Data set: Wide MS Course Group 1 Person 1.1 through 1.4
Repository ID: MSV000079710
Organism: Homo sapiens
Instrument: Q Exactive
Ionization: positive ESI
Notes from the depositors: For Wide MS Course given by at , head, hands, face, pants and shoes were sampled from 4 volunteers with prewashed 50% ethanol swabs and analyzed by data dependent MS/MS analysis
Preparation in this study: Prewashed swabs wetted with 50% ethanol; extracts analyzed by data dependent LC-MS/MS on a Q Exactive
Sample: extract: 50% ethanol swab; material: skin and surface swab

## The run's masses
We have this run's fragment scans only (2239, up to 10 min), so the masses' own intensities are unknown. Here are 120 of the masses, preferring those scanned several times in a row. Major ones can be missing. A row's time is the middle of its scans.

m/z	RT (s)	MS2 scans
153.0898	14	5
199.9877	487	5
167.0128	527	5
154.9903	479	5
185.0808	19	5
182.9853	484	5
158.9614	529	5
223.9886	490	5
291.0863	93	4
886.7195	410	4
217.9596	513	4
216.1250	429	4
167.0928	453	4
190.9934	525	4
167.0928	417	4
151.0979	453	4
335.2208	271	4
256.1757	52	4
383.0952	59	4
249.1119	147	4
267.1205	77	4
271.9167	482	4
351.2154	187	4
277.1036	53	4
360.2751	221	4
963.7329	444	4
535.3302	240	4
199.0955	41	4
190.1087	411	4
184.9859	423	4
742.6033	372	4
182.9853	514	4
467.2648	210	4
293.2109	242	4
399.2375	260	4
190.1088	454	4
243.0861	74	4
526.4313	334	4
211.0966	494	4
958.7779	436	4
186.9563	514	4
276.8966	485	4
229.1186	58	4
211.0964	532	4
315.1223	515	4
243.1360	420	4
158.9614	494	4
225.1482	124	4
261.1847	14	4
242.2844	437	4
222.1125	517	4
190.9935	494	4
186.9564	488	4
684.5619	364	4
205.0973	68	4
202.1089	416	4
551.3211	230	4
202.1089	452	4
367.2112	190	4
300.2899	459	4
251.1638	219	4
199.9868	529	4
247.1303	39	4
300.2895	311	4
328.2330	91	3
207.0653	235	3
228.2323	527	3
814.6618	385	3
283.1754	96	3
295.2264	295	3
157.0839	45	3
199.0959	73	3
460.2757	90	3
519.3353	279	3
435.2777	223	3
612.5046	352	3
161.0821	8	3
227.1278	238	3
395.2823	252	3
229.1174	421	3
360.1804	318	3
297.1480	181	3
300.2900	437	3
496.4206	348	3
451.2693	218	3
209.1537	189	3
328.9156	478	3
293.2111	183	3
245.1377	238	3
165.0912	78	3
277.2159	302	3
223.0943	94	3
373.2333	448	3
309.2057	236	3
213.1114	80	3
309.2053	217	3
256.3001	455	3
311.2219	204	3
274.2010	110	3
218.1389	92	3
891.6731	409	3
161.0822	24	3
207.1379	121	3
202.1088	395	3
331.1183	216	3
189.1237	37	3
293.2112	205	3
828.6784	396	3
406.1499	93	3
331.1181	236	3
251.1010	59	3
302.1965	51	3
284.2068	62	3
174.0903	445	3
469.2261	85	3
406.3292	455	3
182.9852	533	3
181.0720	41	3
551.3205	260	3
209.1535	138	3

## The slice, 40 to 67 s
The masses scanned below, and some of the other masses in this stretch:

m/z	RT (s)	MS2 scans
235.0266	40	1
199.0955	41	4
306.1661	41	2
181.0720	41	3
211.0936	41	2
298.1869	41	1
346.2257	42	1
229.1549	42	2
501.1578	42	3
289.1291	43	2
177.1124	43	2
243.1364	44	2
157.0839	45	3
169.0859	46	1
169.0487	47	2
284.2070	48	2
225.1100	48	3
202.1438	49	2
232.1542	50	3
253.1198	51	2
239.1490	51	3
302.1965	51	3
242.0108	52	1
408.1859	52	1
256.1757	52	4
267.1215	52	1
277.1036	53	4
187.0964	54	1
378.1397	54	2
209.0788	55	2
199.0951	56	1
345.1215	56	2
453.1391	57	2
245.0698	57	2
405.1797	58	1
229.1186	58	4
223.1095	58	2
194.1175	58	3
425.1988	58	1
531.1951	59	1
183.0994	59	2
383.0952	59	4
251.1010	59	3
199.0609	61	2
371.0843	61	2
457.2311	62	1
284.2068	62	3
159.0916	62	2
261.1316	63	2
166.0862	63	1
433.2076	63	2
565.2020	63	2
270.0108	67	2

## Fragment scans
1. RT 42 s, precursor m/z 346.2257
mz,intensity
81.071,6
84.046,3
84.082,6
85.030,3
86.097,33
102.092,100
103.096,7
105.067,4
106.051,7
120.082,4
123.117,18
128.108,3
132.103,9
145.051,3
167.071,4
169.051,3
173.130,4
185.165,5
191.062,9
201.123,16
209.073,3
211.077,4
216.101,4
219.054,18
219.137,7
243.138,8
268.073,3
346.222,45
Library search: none. No formula scored well. Fragments with one fitting formula: 123.117 C9H15+, 102.092 C5H12NO+, 86.097 C5H12N+. Possible markers: 86.097 (leucine or isoleucine immonium).

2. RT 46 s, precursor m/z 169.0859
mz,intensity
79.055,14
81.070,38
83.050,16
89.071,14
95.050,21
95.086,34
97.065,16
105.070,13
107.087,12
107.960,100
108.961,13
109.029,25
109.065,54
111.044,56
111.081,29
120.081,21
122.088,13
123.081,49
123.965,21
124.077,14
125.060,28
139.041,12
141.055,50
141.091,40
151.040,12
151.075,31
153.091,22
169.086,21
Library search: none. No formula scored well. Mass differences fit CO to 141.091, C2H4 to 141.055, CH2O2 to 123.081, C2H4O2 to 109.065. Fragments with one fitting formula: 125.060 C7H9O2+, 123.081 C8H11O+, 120.081 C8H10N+, 111.081 C7H11O+, 111.044 C6H7O2+, 109.065 C7H9O+, 109.029 C6H5O2+, 105.070 C8H9+, 97.065 C6H9O+, 95.086 C7H11+, 95.050 C6H7O+, 89.071 C3H9N2O+, 83.050 C5H7O+, 81.070 C6H9+, 79.055 C6H7+. Possible markers: 120.081 (phenylalanine immonium).

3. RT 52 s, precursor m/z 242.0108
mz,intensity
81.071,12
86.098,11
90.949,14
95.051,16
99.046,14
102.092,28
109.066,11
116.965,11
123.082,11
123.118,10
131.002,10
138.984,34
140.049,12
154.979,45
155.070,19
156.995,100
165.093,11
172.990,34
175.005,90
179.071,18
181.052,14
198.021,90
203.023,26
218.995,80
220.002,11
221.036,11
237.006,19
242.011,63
Likely iron adduct ion: FeC8H12NO4+.

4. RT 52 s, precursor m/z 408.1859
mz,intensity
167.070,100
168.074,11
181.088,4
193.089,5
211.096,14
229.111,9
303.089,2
Tentatively COc1cc(CC(O)CO)cc(OC)c1OC1OC(CO)C(O)C(O)C1O or a related isomer (C17H26O10, [M+NH4]+).
Peaks: 211.096 C11H15O4+ | 167.070 C9H11O3+

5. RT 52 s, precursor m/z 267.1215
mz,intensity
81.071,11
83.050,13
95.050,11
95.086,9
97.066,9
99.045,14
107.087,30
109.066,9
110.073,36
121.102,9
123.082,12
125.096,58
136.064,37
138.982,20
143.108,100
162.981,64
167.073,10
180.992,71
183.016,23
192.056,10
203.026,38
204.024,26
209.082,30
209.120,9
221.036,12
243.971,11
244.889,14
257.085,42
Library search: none. No formula scored well. Fragments with one fitting formula: 125.096 C8H13O+, 95.086 C7H11+.

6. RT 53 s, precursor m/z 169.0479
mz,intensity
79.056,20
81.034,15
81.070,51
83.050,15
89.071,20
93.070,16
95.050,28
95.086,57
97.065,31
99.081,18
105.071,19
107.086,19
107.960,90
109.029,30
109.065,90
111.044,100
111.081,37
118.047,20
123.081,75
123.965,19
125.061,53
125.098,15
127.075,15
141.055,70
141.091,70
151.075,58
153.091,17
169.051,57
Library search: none. No formula scored well. Fragments with one fitting formula: 141.055 C7H9O3+, 111.044 C6H7O2+, 109.065 C7H9O+, 97.065 C6H9O+, 89.071 C3H9N2O+, 83.050 C5H7O+.

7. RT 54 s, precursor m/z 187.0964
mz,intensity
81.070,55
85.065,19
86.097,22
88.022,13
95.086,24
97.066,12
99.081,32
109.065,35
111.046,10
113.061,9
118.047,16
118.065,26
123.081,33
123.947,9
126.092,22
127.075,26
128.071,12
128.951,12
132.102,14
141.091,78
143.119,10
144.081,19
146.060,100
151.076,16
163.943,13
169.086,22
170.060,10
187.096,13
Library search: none. No formula scored well. Mass differences fit H2O to 169.086, CH2O2 to 141.091, C2H4O2 to 127.075, CH2O2 + H2O to 123.081. Fragments with one fitting formula: 144.081 C10H10N+, 141.091 C8H13O2+, 128.071 C6H10NO2+, 127.075 C7H11O2+, 126.092 C7H12NO+, 123.081 C8H11O+, 118.065 C8H8N+, 109.065 C7H9O+, 99.081 C6H11O+, 95.086 C7H11+, 85.065 C5H9O+, 81.070 C6H9+.

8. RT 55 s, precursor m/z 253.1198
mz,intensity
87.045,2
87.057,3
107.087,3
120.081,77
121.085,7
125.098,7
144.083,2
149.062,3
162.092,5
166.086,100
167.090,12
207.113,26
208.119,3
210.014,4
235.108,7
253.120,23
Likely Ser-phe, NC(CO)C(=O)NC(Cc1ccccc1)C(=O)O or a close isomer (C12H16N2O4, [M+H]+). Likely class: Carboxylic acids and derivatives.
Peaks: 253.120 C12H17N2O4+ (precursor) | 235.108 C12H15N2O3+ (H2O lost) | 207.113 C11H15N2O2+ (CH2O2 lost) | 166.086 C9H12NO2+ (C3H5NO2 lost) | 162.092 C10H12NO+ (C2H5NO3 lost) | 120.081 C8H10N+

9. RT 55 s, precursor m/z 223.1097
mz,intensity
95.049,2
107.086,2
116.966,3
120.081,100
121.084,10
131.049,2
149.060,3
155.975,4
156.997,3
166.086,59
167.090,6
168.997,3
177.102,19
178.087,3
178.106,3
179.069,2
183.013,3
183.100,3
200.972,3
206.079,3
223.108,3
Tentatively Glycyl-phenylalanine, NCC(=O)NC(Cc1ccccc1)C(=O)O or a related isomer (C11H14N2O3, [M+H]+).
Peaks: 223.108 C11H15N2O3+ (precursor) | 177.102 C10H13N2O+ (CH2O2 lost) | 166.086 C9H12NO2+ (C2H3NO lost) | 120.081 C8H10N+
Candidates for C11H14N2O3 [M+H]+, with the chance of each: Glycyl-phenylalanine, NCC(=O)NC(Cc1ccccc1)C(=O)O 11% | other 89%

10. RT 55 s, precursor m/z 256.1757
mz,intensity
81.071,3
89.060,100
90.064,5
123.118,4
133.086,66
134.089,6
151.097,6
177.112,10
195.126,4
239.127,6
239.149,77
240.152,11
Likely pentaethylene glycol, OCCOCCOCCOCCOCCO (C10H22O6, [M+NH4]+). Likely class: Organooxygen compounds.
Peaks: 239.149 C10H23O6+ (NH3 lost) | 177.112 C8H17O4+ from *CCOCCOCCOCCO | 151.097 C6H15O4+ from *OCCOCCOCCO | 133.086 C6H13O3+ from *CCOCCOCCO | 89.060 C4H9O2+ from *CCOCCO
Candidates for C10H22O6 [M+NH4]+, with the chance of each: pentaethylene glycol, OCCOCCOCCOCCOCCO 90% | other 10%

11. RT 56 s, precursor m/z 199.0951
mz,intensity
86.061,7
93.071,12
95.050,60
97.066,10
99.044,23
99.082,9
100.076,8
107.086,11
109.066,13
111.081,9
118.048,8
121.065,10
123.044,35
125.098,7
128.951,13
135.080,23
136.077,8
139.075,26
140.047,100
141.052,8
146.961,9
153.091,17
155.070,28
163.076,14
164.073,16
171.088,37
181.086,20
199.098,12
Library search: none. No formula scored well. Mass differences fit H2O to 181.086. Fragments with one fitting formula: 171.088 C6H11N4O2+, 135.080 C9H11O+, 123.044 C7H7O2+, 121.065 C8H9O+, 111.081 C7H11O+, 107.086 C8H11+, 99.044 C5H7O2+, 95.050 C6H7O+.

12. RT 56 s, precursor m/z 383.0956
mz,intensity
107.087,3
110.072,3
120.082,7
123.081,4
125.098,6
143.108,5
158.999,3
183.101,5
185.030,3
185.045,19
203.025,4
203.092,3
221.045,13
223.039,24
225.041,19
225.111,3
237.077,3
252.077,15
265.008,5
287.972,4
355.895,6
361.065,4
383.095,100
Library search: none. Ranked ion formulas (unconfirmed): C11H20N4O9P+ 0.08. Fragments with one fitting formula: 123.081 C8H11O+.

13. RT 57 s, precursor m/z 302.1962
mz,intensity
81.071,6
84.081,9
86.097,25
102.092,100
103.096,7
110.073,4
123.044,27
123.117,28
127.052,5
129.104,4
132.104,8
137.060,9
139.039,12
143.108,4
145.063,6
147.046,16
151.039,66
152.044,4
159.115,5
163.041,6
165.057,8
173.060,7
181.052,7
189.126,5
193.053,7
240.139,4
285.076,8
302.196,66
Tentatively CC1(C)CC(OC(=O)CCC(=O)O)CC(C)(C)N1CCO (C15H27NO5, [M+H]+).
Peaks: 302.196 C15H28NO5+ (precursor) | 151.039 C8H7O3+ | 139.039 C7H7O3+ | 137.060 C8H9O2+ | 123.117 C9H15+ | 123.044 C7H7O2+ | 102.092 C5H12NO+ | 86.097 C5H12N+ | 84.081 C5H10N+
Candidates for C15H27NO5 [M+H]+, with the chance of each: CC1(C)CC(OC(=O)CCC(=O)O)CC(C)(C)N1CCO 69% | other 31%

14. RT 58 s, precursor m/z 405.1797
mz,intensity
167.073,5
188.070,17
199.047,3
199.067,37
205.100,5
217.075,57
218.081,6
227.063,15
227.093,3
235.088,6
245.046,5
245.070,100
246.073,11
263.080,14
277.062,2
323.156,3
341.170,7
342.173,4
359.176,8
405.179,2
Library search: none. Ranked ion formulas (unconfirmed): C16H29N4O6S+ 0.26.

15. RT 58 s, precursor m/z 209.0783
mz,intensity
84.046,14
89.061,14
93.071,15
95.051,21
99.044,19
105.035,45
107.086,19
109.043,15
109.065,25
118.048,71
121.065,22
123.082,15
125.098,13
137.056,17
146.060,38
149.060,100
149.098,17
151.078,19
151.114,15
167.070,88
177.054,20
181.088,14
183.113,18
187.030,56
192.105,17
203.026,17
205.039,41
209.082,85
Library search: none. No formula scored well. Fragments with one fitting formula: 109.065 C7H9O+, 107.086 C8H11+, 99.044 C5H7O2+.

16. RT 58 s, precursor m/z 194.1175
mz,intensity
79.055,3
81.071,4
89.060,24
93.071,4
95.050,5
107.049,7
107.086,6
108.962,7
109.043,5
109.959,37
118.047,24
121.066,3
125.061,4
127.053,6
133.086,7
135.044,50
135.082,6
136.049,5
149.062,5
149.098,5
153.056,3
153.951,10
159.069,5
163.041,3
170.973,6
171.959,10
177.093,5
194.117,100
The ion is C11H16NO2+.

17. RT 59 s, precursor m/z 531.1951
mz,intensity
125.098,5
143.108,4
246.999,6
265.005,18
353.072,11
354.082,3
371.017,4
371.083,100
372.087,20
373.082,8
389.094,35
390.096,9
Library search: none. No formula scored well.

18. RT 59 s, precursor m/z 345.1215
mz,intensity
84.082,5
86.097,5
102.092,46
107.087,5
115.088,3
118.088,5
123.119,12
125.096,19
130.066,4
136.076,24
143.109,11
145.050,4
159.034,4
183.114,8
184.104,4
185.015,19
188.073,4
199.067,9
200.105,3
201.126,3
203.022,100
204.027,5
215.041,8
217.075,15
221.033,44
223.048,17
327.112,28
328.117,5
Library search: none. No formula scored well. Mass differences fit H2O to 327.112. Fragments with one fitting formula: 136.076 C8H10NO+, 125.096 C8H13O+, 102.092 C5H12NO+. Possible markers: 136.076 (tyrosine immonium).

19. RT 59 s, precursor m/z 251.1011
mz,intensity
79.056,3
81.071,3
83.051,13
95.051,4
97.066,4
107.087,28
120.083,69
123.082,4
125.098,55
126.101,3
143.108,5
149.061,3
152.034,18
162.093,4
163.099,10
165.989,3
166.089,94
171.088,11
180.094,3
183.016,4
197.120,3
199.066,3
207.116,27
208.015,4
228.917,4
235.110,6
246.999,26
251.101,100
The ion is C10H16N2NaO4+. This ion alone may not settle the call. Much of the strong signal is not assigned to this ion.

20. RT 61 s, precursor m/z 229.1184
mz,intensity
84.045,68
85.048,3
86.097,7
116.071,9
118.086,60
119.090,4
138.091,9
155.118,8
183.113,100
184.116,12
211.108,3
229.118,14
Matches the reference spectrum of Pyroglutamylvaline. Formula C10H16N2O4, ion [M+H]+, structure CC(C)C(NC(=O)C1CCC(=O)N1)C(=O)O. Compound class: Carboxylic acids and derivatives.
Peaks: 229.118 C10H17N2O4+ (precursor) | 211.108 C10H15N2O3+ (H2O lost) | 183.113 C9H15N2O2+ (CH2O2 lost) | 155.118 C8H15N2O+ (C2H2O3 lost) | 138.091 C8H12NO+ (C2H5NO3 lost) | 118.086 C5H12NO2+ | 116.071 C5H10NO2+ | 86.097 C5H12N+ | 84.045 C4H6NO+ from *C1CCC(=O)N1

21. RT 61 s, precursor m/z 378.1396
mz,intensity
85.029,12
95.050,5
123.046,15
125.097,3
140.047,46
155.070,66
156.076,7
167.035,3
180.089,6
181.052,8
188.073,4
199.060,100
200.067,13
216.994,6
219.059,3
Glucosyringic acid, COc1cc(C(=O)O)cc(OC)c1OC1OC(CO)C(O)C(O)C1O or a close isomer (C15H20O10, [M+NH4]+). Likely class: Tannins.
Peaks: 199.060 C9H11O5+ | 155.070 C8H11O3+ | 140.047 C7H8O3+• | 85.029 C4H5O2+
Candidates for C15H20O10 [M+NH4]+, with the chance of each: Glucosyringic acid, COc1cc(C(=O)O)cc(OC)c1OC1OC(CO)C(O)C(O)C1O 40% | Benzoic acid + 1O, 2MeO, O-Hex, COc1cc(C(=O)OC2OC(CO)C(O)C(O)C2O)cc(OC)c1O 12% | other 48%

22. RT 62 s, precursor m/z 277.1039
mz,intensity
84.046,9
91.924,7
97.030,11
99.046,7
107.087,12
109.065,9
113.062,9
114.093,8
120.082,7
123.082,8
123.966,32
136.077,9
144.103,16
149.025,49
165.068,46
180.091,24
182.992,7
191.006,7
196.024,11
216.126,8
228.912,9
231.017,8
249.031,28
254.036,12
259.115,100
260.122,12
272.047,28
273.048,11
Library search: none. No formula scored well. Fragments with one fitting formula: 144.103 C7H14NO2+, 109.065 C7H9O+.

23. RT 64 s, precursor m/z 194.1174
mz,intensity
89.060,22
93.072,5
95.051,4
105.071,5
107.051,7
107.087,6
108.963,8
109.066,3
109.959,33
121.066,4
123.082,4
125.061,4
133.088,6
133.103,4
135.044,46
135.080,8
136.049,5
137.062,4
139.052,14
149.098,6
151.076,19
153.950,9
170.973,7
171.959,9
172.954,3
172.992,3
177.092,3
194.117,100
The ion is C11H16NO2+.

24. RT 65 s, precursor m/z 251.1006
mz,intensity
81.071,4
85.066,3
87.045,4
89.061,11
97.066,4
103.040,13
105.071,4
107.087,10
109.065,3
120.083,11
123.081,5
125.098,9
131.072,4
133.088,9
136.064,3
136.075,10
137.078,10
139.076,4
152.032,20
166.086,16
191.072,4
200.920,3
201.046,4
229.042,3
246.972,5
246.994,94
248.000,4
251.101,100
Appears at about the same time as scan 20, and together they fit one molecule, C10H16N2O4, as [M+H]+ there and [M+Na]+ here. The ion is then C10H16N2NaO4+.

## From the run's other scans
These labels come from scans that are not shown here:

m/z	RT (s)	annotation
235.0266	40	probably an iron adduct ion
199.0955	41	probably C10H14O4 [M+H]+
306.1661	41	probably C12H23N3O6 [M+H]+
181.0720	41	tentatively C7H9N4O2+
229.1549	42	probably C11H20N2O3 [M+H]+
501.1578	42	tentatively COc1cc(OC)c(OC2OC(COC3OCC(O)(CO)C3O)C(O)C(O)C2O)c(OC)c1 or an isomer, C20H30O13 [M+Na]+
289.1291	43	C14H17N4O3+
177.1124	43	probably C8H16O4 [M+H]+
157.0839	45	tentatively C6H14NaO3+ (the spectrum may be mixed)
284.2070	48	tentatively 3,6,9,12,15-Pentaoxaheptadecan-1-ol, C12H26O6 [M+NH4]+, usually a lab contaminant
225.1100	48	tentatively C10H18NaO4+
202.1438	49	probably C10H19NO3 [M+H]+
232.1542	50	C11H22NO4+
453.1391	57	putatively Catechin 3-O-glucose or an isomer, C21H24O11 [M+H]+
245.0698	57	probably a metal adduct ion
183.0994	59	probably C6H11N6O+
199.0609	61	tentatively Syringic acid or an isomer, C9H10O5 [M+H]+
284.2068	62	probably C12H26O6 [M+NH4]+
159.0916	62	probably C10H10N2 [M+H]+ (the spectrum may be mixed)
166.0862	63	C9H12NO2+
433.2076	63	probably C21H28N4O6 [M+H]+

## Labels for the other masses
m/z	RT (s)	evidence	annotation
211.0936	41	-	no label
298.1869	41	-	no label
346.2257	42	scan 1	no label
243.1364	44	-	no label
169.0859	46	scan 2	no label
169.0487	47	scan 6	no label
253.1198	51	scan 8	likely Ser-phe or an isomer, C12H16N2O4 [M+H]+
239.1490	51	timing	probably [M+H]+ of the molecule that gives 256.1757 (likely pentaethylene glycol), usually a lab contaminant
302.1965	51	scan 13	tentatively CC1(C)CC(OC(=O)CCC(=O)O)CC(C)(C)N1CCO, C15H27NO5 [M+H]+, usually a lab contaminant
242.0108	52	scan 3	probably an iron adduct ion
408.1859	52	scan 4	tentatively COc1cc(CC(O)CO)cc(OC)c1OC1OC(CO)C(O)C(O)C1O or an isomer, C17H26O10 [M+NH4]+
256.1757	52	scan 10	likely pentaethylene glycol, C10H22O6 [M+NH4]+, usually a lab contaminant
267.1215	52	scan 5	no label
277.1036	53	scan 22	no label
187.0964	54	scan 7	no label
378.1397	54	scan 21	Glucosyringic acid or an isomer, C15H20O10 [M+NH4]+
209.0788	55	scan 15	no label
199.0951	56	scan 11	no label
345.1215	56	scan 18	no label
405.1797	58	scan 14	no label
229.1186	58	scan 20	putatively Pyroglutamylvaline, C10H16N2O4 [M+H]+
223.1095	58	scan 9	tentatively Glycyl-phenylalanine or an isomer, C11H14N2O3 [M+H]+
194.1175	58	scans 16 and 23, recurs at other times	probably C11H16NO2+ (perhaps background, or a peak's tail)
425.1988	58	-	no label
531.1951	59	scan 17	no label
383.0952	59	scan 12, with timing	probably [M+Na]+ of the molecule that gives 378.1397 (Glucosyringic acid or an isomer)
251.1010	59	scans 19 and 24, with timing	probably [M+Na]+ of the molecule that gives 229.1186 (putatively Pyroglutamylvaline)
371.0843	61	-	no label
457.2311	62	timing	probably [2M+H]+ of the molecule that gives 229.1186 (putatively Pyroglutamylvaline)
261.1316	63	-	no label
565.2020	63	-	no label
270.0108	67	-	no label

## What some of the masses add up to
- At 52 s, 2 masses probably come from one molecule, likely pentaethylene glycol (C10H22O6), usually a lab contaminant: 256.1757 [M+NH4]+ and 239.1490 [M+H]+.
- At 54 s, 2 masses probably come from one molecule, Glucosyringic acid or an isomer (C15H20O10): 378.1397 [M+NH4]+ and 383.0952 [M+Na]+.
- At 58 s, 3 masses probably come from one molecule, putatively Pyroglutamylvaline (C10H16N2O4): 229.1186 [M+H]+, 251.1010 [M+Na]+ and 457.2311 [2M+H]+.